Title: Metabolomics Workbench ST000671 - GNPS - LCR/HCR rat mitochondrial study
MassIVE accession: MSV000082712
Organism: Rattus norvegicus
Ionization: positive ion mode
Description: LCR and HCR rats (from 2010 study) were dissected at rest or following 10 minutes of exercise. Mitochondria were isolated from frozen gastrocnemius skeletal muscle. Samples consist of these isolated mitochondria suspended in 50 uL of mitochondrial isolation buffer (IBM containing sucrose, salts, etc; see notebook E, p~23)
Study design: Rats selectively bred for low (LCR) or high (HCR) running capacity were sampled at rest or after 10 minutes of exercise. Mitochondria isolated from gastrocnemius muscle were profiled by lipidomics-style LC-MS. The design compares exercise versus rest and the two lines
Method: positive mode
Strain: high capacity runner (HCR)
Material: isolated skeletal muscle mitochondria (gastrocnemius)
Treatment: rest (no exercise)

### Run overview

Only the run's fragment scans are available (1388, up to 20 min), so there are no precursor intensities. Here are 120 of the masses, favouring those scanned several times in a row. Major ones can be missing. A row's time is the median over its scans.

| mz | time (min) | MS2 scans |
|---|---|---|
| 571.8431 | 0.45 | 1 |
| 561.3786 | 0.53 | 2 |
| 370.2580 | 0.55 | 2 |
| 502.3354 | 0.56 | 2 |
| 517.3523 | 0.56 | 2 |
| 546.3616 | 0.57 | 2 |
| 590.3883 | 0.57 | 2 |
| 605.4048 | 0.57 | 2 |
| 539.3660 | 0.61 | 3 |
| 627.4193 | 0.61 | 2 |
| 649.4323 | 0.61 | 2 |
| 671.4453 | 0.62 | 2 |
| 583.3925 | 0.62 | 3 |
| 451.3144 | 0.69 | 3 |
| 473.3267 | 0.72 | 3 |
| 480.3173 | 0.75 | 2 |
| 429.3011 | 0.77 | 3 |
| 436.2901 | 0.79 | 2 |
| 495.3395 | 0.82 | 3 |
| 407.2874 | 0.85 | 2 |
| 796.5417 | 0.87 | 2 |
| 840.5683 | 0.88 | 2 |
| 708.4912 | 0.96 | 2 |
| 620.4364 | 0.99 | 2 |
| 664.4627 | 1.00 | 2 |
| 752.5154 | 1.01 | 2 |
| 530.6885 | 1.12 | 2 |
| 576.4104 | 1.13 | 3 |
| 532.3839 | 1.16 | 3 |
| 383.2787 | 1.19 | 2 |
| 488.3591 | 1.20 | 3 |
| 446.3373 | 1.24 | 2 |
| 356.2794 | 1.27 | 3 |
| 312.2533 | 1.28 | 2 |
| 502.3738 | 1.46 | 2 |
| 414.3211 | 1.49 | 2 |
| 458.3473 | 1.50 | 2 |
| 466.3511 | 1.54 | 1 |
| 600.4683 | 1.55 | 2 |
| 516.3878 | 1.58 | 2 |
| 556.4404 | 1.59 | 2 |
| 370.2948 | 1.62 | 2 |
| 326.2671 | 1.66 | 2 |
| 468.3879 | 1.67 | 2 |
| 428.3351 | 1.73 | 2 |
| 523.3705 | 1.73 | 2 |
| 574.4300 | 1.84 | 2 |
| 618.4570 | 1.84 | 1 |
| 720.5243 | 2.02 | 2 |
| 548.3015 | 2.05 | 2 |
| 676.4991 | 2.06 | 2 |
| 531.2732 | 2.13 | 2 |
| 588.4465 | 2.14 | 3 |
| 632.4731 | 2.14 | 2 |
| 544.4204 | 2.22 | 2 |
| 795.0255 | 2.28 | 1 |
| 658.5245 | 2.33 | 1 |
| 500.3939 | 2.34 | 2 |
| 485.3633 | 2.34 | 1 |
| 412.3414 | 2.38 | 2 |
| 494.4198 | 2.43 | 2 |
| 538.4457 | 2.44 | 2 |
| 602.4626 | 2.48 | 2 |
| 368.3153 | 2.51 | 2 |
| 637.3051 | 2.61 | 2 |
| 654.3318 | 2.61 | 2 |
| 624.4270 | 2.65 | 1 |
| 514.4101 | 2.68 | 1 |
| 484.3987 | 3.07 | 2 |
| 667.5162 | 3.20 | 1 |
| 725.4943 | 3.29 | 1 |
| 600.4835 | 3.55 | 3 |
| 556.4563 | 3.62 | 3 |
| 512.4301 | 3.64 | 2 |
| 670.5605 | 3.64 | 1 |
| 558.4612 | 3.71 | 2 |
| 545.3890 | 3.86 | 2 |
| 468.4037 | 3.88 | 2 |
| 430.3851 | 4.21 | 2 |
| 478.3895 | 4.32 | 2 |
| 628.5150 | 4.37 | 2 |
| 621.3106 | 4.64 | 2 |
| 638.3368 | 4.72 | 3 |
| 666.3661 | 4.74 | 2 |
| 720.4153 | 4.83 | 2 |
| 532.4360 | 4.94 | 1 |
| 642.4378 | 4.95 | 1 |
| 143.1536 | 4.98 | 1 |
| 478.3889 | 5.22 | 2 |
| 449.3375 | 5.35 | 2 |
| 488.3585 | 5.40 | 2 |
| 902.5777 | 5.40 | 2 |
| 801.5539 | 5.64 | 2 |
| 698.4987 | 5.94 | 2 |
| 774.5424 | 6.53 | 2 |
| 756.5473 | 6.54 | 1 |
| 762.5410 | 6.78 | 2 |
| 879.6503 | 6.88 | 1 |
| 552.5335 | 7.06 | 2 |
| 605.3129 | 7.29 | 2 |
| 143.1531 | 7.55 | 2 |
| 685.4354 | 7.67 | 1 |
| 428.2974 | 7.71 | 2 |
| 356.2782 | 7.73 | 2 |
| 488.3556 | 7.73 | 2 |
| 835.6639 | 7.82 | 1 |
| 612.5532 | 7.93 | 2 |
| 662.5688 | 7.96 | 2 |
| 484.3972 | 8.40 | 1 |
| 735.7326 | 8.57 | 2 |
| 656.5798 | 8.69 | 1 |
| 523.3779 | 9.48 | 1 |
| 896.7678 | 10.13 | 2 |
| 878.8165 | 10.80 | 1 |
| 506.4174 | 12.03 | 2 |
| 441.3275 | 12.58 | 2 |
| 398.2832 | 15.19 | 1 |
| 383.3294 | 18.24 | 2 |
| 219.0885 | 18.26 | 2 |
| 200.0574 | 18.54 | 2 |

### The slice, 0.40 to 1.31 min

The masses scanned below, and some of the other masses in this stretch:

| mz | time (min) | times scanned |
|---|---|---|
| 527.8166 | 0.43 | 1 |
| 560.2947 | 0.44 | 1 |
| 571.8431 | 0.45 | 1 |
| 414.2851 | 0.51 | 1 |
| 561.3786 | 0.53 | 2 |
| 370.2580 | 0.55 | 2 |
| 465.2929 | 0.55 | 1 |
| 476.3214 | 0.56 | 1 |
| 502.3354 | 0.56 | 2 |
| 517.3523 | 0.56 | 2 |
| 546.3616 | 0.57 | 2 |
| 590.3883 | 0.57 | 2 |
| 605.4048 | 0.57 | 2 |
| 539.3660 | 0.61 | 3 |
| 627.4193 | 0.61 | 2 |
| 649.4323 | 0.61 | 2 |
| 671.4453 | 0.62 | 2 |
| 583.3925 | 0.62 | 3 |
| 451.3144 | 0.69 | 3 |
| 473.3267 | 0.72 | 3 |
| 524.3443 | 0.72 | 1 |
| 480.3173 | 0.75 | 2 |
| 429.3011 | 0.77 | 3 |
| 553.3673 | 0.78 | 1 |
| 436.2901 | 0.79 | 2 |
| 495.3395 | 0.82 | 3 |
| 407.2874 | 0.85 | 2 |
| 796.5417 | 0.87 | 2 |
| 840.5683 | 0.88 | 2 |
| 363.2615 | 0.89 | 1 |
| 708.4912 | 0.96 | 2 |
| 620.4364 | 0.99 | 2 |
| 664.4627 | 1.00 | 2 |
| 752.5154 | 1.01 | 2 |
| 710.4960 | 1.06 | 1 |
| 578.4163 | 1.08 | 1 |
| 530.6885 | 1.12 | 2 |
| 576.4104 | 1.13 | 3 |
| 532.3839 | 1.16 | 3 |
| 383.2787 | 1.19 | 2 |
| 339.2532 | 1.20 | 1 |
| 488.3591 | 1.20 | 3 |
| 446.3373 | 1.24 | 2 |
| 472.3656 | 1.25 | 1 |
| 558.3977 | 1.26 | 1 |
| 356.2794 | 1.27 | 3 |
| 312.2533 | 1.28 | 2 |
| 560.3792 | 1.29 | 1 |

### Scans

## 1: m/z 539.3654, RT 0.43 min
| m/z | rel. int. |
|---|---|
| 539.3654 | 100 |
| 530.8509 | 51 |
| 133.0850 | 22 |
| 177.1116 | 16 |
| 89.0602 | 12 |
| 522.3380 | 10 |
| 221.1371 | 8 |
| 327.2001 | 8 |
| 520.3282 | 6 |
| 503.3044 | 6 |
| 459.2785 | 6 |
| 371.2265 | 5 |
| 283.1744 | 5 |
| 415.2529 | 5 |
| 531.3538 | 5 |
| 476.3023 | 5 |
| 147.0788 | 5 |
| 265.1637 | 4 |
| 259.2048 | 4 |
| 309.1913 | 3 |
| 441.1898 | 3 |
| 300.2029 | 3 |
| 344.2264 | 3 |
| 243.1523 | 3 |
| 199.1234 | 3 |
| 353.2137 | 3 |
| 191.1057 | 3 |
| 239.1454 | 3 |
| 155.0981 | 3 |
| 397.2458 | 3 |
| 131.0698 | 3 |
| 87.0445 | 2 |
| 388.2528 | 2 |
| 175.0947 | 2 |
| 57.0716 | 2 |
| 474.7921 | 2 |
Precursor loses NH3 to 522.3380. By mass alone: 89.0602 C4H9O2+.

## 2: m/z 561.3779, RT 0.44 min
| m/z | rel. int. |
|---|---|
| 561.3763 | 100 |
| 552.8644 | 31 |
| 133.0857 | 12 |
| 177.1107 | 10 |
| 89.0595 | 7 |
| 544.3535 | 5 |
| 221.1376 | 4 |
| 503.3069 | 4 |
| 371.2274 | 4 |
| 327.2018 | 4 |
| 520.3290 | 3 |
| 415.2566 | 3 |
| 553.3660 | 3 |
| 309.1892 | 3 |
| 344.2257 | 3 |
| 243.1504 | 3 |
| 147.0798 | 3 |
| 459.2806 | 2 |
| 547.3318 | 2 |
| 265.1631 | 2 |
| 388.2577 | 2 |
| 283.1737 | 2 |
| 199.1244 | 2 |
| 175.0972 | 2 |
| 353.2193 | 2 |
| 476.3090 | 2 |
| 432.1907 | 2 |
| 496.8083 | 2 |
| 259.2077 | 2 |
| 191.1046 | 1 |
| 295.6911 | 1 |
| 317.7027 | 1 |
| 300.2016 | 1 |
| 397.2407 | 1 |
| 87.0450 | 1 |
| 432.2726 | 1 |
Precursor loses NH3 to 544.3535. By mass alone: 89.0595 C4H9O2+.

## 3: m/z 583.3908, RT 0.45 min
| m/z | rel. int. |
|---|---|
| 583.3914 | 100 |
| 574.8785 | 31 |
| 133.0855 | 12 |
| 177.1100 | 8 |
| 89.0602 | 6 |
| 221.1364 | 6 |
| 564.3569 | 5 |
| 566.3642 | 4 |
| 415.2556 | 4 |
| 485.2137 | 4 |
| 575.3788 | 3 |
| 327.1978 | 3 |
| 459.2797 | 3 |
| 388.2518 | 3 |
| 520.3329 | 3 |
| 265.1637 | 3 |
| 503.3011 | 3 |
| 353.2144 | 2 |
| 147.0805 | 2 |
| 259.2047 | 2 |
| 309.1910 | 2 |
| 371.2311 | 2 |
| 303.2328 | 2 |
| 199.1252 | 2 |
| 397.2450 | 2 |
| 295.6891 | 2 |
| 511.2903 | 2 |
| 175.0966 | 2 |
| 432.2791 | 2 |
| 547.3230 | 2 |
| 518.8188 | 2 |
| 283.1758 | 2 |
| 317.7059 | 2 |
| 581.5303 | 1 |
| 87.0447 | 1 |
Precursor loses NH3 to 566.3642. By mass alone: 89.0602 C4H9O2+.

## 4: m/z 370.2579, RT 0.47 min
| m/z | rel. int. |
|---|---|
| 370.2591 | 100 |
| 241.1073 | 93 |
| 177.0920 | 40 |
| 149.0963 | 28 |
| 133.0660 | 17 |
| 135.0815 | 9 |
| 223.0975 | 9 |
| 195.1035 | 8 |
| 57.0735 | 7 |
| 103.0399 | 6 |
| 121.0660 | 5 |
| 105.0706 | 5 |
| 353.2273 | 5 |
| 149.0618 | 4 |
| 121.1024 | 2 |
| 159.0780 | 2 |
C20H36NO5+; most likely C20H32O5 as [M+NH4]+. No structure assigned.
Peaks:
  103.0399 C4H7O3+
  105.0706 C8H9+
  135.0815 C9H11O+
  149.0963 C10H13O+
  177.0920 C11H13O2+
  241.1073 C12H17O5+ (C8H19N lost)
  370.2591 precursor
Ranked candidates for C20H32O5 [M+NH4]+:
  CC(C)(C)CC(C)(C)c1ccc(OCCOCCOCC(=O)O)cc1 (in silico) (13%)
  CCCCCC(C)(C)c1ccc(OCCOCCOCC(=O)O)cc1 (10%)
  2-[2-[2-(4-octylphenoxy)ethoxy]ethoxy]acetic acid, CCCCCCCCc1ccc(OCCOCCOCC(=O)O)cc1 (3%)
  other (74%)

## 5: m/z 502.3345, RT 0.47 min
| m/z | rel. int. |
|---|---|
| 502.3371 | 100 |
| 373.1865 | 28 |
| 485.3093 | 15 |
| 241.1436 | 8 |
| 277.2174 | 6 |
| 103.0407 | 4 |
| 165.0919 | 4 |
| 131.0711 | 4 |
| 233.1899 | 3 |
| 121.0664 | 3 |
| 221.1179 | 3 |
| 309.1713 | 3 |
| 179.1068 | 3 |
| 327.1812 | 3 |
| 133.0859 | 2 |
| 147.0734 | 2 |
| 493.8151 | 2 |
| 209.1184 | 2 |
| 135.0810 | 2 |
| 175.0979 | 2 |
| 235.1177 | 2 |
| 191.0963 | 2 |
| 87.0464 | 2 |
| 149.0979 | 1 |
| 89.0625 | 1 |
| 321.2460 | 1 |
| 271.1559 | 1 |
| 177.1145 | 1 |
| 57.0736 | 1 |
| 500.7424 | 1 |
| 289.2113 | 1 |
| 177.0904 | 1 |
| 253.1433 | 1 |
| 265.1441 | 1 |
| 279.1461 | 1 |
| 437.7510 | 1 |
[M+NH4]+ of C26H44O8; best candidate, uncertain: CC(C)(C)CC(C)(C)c1ccc(OCCOCCOCCOCCOCCOCC(=O)O)cc1. Likely class: Benzene and substituted derivatives.
Peaks:
  131.0711 C6H11O3+
  133.0859 C6H13O3+
  135.0810 C9H11O+
  165.0919 C10H13O2+
  179.1068 C11H15O2+
  209.1184 C12H17O3+
  221.1179 C13H17O3+
  233.1899 C16H25O+
  235.1177 C10H19O6+
  241.1436 C13H21O4+
  277.2174 C18H29O2+
  327.1812 C17H27O6+ (C9H21NO2 lost)
  373.1865 C18H29O8+ (C8H19N lost)
  485.3093 C26H45O8+ (NH3 lost)
  502.3371 precursor
Ranked candidates for C26H44O8 [M+NH4]+:
  CC(C)(C)CC(C)(C)c1ccc(OCCOCCOCCOCCOCCOCC(=O)O)cc1 (56%)
  CCCCCCCCc1ccc(OCCOCCOCCOCCOCCOCC(=O)O)cc1 (9%)
  CCCCCC(C)(C)c1ccc(OCCOCCOCCOCCOCCOCC(=O)O)cc1 (8%)
  other (27%)

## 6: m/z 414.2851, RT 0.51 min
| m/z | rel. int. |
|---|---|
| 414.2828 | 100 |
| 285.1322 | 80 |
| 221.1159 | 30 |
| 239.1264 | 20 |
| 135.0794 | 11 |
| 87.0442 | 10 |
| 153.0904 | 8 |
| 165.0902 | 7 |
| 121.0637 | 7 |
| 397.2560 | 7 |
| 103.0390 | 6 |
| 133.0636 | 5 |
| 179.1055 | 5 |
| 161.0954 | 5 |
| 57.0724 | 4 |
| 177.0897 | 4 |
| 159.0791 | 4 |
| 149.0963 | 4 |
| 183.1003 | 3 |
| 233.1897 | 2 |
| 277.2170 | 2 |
C22H40NO6+; most likely C22H36O6 as [M+NH4]+. No structure assigned.
Peaks:
  87.0442 C4H7O2+
  103.0390 C4H7O3+
  121.0637 C8H9O+
  133.0636 C9H9O+
  135.0794 C9H11O+
  149.0963 C10H13O+
  153.0904 C9H13O2+
  159.0791 C11H11O+
  161.0954 C11H13O+
  165.0902 C10H13O2+
  177.0897 C11H13O2+
  179.1055 C11H15O2+
  221.1159 C13H17O3+
  239.1264 C13H19O4+ (C9H21NO2 lost)
  285.1322 C14H21O6+ (C8H19N lost)
  397.2560 C22H37O6+ (NH3 lost)
  414.2828 precursor
Ranked candidates for C22H36O6 [M+NH4]+:
  CC(C)(C)CC(C)(C)c1ccc(OCCOCCOCCOCC(=O)O)cc1 (in silico) (11%)
  2-[2-[2-[2-(4-octylphenoxy)ethoxy]ethoxy]ethoxy]acetic acid, CCCCCCCCc1ccc(OCCOCCOCCOCC(=O)O)cc1 (8%)
  CCCCCC(C)(C)c1ccc(OCCOCCOCCOCC(=O)O)cc1 (5%)
  other (76%)

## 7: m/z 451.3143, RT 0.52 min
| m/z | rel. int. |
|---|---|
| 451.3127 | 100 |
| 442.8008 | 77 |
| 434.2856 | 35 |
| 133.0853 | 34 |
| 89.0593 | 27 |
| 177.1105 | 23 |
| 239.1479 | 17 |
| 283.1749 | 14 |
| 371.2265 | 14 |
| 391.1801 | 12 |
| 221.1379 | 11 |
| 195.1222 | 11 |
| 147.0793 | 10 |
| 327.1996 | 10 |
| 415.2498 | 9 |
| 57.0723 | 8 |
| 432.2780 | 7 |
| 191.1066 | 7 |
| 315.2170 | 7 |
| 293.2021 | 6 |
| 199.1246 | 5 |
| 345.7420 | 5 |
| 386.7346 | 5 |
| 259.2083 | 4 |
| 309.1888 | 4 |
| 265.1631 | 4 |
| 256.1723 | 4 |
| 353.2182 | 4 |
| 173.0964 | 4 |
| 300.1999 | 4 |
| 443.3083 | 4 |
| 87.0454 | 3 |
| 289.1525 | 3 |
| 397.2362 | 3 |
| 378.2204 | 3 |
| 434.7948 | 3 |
Precursor loses NH3 to 434.2856. By mass alone: 89.0593 C4H9O2+.

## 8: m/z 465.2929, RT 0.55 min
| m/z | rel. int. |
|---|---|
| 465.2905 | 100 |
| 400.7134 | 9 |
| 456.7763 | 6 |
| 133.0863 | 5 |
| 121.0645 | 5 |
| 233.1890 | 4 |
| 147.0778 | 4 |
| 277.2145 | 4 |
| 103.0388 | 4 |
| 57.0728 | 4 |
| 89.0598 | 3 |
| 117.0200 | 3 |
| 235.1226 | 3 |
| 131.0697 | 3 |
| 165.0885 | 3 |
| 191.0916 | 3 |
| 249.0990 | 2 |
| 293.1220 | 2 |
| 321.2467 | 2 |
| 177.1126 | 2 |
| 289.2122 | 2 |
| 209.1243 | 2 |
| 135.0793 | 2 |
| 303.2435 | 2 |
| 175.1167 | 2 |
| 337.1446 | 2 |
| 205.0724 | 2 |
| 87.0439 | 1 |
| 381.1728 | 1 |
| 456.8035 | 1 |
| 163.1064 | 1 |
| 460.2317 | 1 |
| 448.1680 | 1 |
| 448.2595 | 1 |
By mass alone: 163.1064 C6H15N2O3+, 103.0388 C4H7O3+, 89.0598 C4H9O2+, 87.0439 C4H7O2+.

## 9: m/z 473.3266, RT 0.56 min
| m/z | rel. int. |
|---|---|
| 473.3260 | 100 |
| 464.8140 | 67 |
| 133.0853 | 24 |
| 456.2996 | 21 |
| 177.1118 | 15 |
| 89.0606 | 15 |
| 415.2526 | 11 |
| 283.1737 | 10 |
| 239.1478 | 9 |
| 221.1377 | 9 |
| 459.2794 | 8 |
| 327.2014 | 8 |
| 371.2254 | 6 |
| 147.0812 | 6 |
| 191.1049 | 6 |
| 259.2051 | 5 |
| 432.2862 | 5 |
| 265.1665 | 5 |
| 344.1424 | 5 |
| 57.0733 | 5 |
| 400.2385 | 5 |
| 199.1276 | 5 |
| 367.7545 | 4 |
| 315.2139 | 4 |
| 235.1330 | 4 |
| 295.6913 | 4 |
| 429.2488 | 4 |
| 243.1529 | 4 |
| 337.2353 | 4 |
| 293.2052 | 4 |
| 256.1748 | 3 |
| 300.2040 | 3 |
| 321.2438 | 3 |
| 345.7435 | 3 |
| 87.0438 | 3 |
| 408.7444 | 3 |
Precursor loses NH3 to 456.2996. By mass alone: 89.0606 C4H9O2+.

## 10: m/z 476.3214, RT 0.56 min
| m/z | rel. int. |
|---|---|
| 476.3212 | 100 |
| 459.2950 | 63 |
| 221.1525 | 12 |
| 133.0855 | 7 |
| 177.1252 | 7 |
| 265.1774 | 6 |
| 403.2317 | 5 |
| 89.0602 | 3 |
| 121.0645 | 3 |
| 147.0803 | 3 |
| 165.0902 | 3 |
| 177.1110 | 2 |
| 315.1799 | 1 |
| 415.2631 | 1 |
Ion formula probably C24H46NO8+. Another ion of the same compound would help confirm this.
Peaks:
  89.0602 C4H9O2+
  121.0645 C8H9O+
  133.0855 C6H13O3+
  147.0803 C10H11O+
  165.0902 C10H13O2+
  221.1525 C14H21O2+
  403.2317 C20H35O8+ (C4H11N lost)
  459.2950 C24H43O8+ (NH3 lost)
  476.3212 precursor

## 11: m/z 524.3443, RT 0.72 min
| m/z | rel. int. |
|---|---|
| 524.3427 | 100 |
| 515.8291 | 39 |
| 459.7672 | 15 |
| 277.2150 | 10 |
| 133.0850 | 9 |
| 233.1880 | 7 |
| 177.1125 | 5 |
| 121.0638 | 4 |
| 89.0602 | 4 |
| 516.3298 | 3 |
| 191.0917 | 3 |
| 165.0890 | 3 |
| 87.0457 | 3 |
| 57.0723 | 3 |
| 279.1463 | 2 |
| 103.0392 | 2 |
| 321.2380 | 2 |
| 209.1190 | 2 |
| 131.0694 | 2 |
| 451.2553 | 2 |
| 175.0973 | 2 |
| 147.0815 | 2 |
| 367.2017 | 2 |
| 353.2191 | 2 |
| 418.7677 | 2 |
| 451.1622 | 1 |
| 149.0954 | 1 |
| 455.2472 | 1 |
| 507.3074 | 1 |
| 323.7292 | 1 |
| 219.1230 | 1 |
By mass alone: 103.0392 C4H7O3+, 89.0602 C4H9O2+.

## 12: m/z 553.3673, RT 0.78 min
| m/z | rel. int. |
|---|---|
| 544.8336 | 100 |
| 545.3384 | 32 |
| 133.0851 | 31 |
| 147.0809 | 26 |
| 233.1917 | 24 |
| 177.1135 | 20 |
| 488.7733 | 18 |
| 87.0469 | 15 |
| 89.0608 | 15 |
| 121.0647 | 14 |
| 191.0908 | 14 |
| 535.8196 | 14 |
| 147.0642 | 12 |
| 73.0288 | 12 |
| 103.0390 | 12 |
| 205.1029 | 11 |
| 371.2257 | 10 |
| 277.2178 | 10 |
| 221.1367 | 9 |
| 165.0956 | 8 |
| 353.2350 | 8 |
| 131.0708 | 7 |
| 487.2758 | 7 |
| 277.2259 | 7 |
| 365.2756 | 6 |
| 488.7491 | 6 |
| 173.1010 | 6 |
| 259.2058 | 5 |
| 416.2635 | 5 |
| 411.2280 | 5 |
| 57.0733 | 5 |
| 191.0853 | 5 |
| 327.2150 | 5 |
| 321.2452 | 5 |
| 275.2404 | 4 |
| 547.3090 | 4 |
By mass alone: 103.0390 C4H7O3+, 89.0608 C4H9O2+, 73.0288 C3H5O2+.

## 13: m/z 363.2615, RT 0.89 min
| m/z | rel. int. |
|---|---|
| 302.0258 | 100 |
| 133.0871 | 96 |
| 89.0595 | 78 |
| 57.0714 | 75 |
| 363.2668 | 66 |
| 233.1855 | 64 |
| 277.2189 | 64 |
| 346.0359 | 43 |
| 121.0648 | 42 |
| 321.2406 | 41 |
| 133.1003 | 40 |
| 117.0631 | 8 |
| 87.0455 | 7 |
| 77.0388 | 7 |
By mass alone: 89.0595 C4H9O2+, 77.0388 C6H5+.

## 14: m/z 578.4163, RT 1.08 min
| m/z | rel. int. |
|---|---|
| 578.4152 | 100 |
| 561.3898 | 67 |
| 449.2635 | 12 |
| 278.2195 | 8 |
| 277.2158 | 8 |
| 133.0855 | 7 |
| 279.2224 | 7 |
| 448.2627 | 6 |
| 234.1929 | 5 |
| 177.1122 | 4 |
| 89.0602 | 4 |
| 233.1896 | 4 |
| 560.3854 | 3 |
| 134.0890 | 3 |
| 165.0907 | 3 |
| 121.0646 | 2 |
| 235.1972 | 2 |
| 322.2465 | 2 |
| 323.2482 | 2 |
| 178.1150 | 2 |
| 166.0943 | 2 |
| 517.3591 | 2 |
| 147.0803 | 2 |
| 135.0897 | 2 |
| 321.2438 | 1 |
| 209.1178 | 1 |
Precursor loses NH3 to 561.3898. By mass alone: 89.0602 C4H9O2+.

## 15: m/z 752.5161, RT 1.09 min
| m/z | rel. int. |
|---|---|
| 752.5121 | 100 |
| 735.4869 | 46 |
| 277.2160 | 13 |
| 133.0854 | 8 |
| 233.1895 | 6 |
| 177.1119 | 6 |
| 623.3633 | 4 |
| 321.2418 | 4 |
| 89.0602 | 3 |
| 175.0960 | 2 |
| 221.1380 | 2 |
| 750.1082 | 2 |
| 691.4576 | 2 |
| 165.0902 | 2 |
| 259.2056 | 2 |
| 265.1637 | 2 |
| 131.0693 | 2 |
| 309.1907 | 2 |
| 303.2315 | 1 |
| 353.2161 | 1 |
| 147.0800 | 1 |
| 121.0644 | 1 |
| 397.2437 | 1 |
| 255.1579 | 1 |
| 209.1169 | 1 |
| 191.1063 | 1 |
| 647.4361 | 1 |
C38H74NO13+; most likely C38H70O13 as [M+NH4]+. No structure assigned.
Peaks:
  89.0602 C4H9O2+
  133.0854 C6H13O3+
  175.0960 C8H15O4+
  177.1119 C8H17O4+
  221.1380 C10H21O5+
  233.1895 C16H25O+
  277.2160 C18H29O2+
  321.2418 C20H33O3+
  623.3633 C30H55O13+ (C8H19N lost)
  691.4576 C36H67O12+ (C2H7NO lost)
  735.4869 C38H71O13+ (NH3 lost)
  752.5121 precursor
Ranked candidates for C38H70O13 [M+NH4]+:
  CC(C)(C)CC(C)(C)c1ccc(OCCOCCOCCOCCOCCOCCOCCOCCOCCOCCOCCOCCO)cc1 (48%)
  CCCCCCCCc1ccc(OCCOCCOCCOCCOCCOCCOCCOCCOCCOCCOCCOCCO)cc1 (7%)
  other (45%)

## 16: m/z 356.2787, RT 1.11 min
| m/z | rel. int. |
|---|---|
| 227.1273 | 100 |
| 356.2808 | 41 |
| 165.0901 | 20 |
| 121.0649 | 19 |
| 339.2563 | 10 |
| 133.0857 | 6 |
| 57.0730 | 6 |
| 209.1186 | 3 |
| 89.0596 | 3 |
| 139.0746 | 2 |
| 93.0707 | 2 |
C20H38NO4+; most likely C20H34O4 as [M+NH4]+. No structure assigned. Likely class: Benzene and substituted derivatives.
Peaks:
  121.0649 C8H9O+
  165.0901 C10H13O2+
  227.1273 C12H19O4+ (C8H19N lost)
  356.2808 precursor
Ranked candidates for C20H34O4 [M+NH4]+:
  CC(C)(C)CC(C)(C)c1ccc(OCCOCCOCCO)cc1 (51%)
  CCCCCC(C)(C)c1ccc(OCCOCCOCCO)cc1 (6%)
  other (43%)

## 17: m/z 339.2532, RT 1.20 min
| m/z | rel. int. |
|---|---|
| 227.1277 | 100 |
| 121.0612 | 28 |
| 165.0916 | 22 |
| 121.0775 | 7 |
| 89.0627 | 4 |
Elutes with scan 16, and together they fit one molecule, C20H34O4, as [M+NH4]+ there and [M+H]+ here. [M+H]+ of C20H34O4; best candidate, uncertain: CC(C)(C)CC(C)(C)c1ccc(OCCOCCOCCO)cc1.
Peaks:
  165.0916 C10H13O2+ (C10H22O2 lost)
  227.1277 C12H19O4+ (C8H16 lost)
Ranked candidates for C20H34O4 [M+H]+:
  CC(C)(C)CC(C)(C)c1ccc(OCCOCCOCCO)cc1 (62%)
  other (38%)

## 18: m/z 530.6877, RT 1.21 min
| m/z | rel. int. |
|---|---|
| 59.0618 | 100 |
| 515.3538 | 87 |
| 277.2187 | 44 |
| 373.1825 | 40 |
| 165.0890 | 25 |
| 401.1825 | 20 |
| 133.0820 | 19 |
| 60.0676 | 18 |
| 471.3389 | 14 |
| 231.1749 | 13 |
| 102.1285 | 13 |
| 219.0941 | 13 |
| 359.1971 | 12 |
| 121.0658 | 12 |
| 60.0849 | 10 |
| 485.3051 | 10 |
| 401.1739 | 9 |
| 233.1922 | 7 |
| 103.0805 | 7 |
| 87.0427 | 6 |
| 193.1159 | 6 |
By mass alone: 121.0658 C8H9O+, 102.1285 C6H16N+, 87.0427 C4H7O2+.

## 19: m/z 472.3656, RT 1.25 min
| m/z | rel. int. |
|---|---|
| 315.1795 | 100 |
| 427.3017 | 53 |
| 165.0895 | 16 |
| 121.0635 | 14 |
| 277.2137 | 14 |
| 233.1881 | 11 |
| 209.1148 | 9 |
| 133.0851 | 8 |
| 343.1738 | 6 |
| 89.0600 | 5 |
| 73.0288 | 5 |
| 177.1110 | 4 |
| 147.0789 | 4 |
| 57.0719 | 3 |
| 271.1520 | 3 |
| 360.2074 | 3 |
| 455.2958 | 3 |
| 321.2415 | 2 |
C26H50NO6+; most likely C26H46O6 as [M+NH4]+. No structure assigned. Likely class: Benzene and substituted derivatives.
Peaks:
  73.0288 C3H5O2+
  121.0635 C8H9O+
  165.0895 C10H13O2+
  233.1881 C16H25O+
  315.1795 C16H27O6+ (C10H23N lost)
  427.3017 C24H43O6+ (C2H7N lost)
Ranked candidates for C26H46O6 [M+NH4]+:
  CCOCCOCCOCCOCCOCCOc1ccc(C(C)(C)CC(C)(C)C)cc1 (12%)
  CCCCCCCC(C)(C)c1ccc(OCCOCCOCCOCCOCCO)cc1 (in silico) (3%)
  other (85%)

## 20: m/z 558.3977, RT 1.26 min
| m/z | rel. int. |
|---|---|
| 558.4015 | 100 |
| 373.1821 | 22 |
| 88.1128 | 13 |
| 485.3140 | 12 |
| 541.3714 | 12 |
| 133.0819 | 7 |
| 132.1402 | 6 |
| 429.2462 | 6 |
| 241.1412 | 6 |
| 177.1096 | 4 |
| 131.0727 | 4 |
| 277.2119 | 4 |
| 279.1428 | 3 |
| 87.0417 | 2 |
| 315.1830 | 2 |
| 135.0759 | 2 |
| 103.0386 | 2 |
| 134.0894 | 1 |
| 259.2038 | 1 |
The ion is C30H56NO8+. Another ion of the same compound would help confirm this.
Peaks:
  88.1128 C5H14N+
  103.0386 C4H7O3+
  241.1412 C13H21O4+
  259.2038 C18H27O+
  279.1428 C12H23O7+
  373.1821 C18H29O8+ (C12H27N lost)
  429.2462 C22H37O8+ (C8H19N lost)
  485.3140 C26H45O8+ (C4H11N lost)
  541.3714 C30H53O8+ (NH3 lost)
  558.4015 precursor

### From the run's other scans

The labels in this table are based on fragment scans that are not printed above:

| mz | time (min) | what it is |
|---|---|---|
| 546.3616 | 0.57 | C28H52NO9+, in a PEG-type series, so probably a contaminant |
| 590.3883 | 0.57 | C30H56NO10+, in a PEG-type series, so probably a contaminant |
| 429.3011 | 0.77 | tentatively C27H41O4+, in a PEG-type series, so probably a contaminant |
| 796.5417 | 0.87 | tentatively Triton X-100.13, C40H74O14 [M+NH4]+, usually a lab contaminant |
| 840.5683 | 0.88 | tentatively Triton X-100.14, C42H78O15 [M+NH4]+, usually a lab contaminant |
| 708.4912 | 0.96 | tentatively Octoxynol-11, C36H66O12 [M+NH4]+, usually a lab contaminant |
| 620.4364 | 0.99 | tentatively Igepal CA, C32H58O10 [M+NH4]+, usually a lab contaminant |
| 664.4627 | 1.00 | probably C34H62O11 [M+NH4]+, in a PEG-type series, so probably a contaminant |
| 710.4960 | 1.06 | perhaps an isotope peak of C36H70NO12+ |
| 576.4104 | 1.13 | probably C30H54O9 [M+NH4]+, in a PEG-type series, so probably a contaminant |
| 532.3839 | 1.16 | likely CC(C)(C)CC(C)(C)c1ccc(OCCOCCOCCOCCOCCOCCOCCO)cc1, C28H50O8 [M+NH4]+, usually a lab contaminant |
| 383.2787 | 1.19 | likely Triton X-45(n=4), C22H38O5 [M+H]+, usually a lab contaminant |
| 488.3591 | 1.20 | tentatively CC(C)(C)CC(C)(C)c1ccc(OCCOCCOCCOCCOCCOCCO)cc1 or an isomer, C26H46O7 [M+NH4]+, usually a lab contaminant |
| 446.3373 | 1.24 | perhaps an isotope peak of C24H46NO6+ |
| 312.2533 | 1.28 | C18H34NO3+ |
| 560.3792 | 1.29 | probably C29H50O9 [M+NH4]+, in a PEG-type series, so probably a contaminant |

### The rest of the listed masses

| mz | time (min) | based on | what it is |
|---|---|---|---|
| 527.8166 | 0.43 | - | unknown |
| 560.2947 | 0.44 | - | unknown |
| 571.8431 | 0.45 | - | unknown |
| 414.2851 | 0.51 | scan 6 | probably C22H36O6 [M+NH4]+, in a PEG-type series, so probably a contaminant |
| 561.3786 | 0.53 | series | probably a PEG-type polymer or detergent, in a series with steps of C2H4O |
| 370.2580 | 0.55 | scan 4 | probably C20H32O5 [M+NH4]+, in a PEG-type series, so probably a contaminant |
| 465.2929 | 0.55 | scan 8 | unknown |
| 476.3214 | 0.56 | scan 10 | tentatively C24H46NO8+ |
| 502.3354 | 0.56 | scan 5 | tentatively CC(C)(C)CC(C)(C)c1ccc(OCCOCCOCCOCCOCCOCC(=O)O)cc1, C26H44O8 [M+NH4]+, usually a lab contaminant |
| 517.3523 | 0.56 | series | probably a PEG-type polymer or detergent, in a series with steps of C2H4O |
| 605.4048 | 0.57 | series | probably a PEG-type polymer or detergent, in a series with steps of C2H4O |
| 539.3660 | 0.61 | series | probably a PEG-type polymer or detergent, in a series with steps of C2H4O |
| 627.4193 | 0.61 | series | probably a PEG-type polymer or detergent, in a series with steps of C2H4O |
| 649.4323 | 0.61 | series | probably a PEG-type polymer or detergent, in a series with steps of C2H4O |
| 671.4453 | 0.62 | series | probably a PEG-type polymer or detergent, in a series with steps of C2H4O |
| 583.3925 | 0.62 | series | probably a PEG-type polymer or detergent, in a series with steps of C2H4O |
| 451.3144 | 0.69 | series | probably a PEG-type polymer or detergent, in a series with steps of C2H4O |
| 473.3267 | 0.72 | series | probably a PEG-type polymer or detergent, in a series with steps of C2H4O |
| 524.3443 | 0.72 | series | probably a PEG-type polymer or detergent, in a series with steps of C2H4O |
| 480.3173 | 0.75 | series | probably a PEG-type polymer or detergent, in a series with steps of C2H4O |
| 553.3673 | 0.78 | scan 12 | unknown |
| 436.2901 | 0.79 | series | probably a PEG-type polymer or detergent, in a series with steps of C2H4O |
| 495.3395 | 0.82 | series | probably a PEG-type polymer or detergent, in a series with steps of C2H4O |
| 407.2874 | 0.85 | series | probably a PEG-type polymer or detergent, in a series with steps of C2H4O |
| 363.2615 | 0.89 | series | probably a PEG-type polymer or detergent, in a series with steps of C2H4O |
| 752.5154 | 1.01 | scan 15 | probably C38H70O13 [M+NH4]+, in a PEG-type series, so probably a contaminant |
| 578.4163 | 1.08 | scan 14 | unknown |
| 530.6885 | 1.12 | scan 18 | unknown |
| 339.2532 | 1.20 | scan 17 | tentatively CC(C)(C)CC(C)(C)c1ccc(OCCOCCOCCO)cc1, C20H34O4 [M+H]+, usually a lab contaminant |
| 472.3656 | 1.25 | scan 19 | probably C26H46O6 [M+NH4]+ |
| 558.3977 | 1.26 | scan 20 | probably C30H56NO8+, in a PEG-type series, so probably a contaminant |
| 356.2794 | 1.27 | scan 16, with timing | probably [M+NH4]+ of the molecule that gives 339.2532 (tentatively CC(C)(C)CC(C)(C)c1ccc(OCCOCCOCCO)cc1), usually a lab contaminant |

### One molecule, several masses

- At 1.20 min, 2 masses probably come from one molecule, tentatively CC(C)(C)CC(C)(C)c1ccc(OCCOCCOCCO)cc1 (C20H34O4), usually a lab contaminant: 339.2532 [M+H]+ and 356.2794 [M+NH4]+.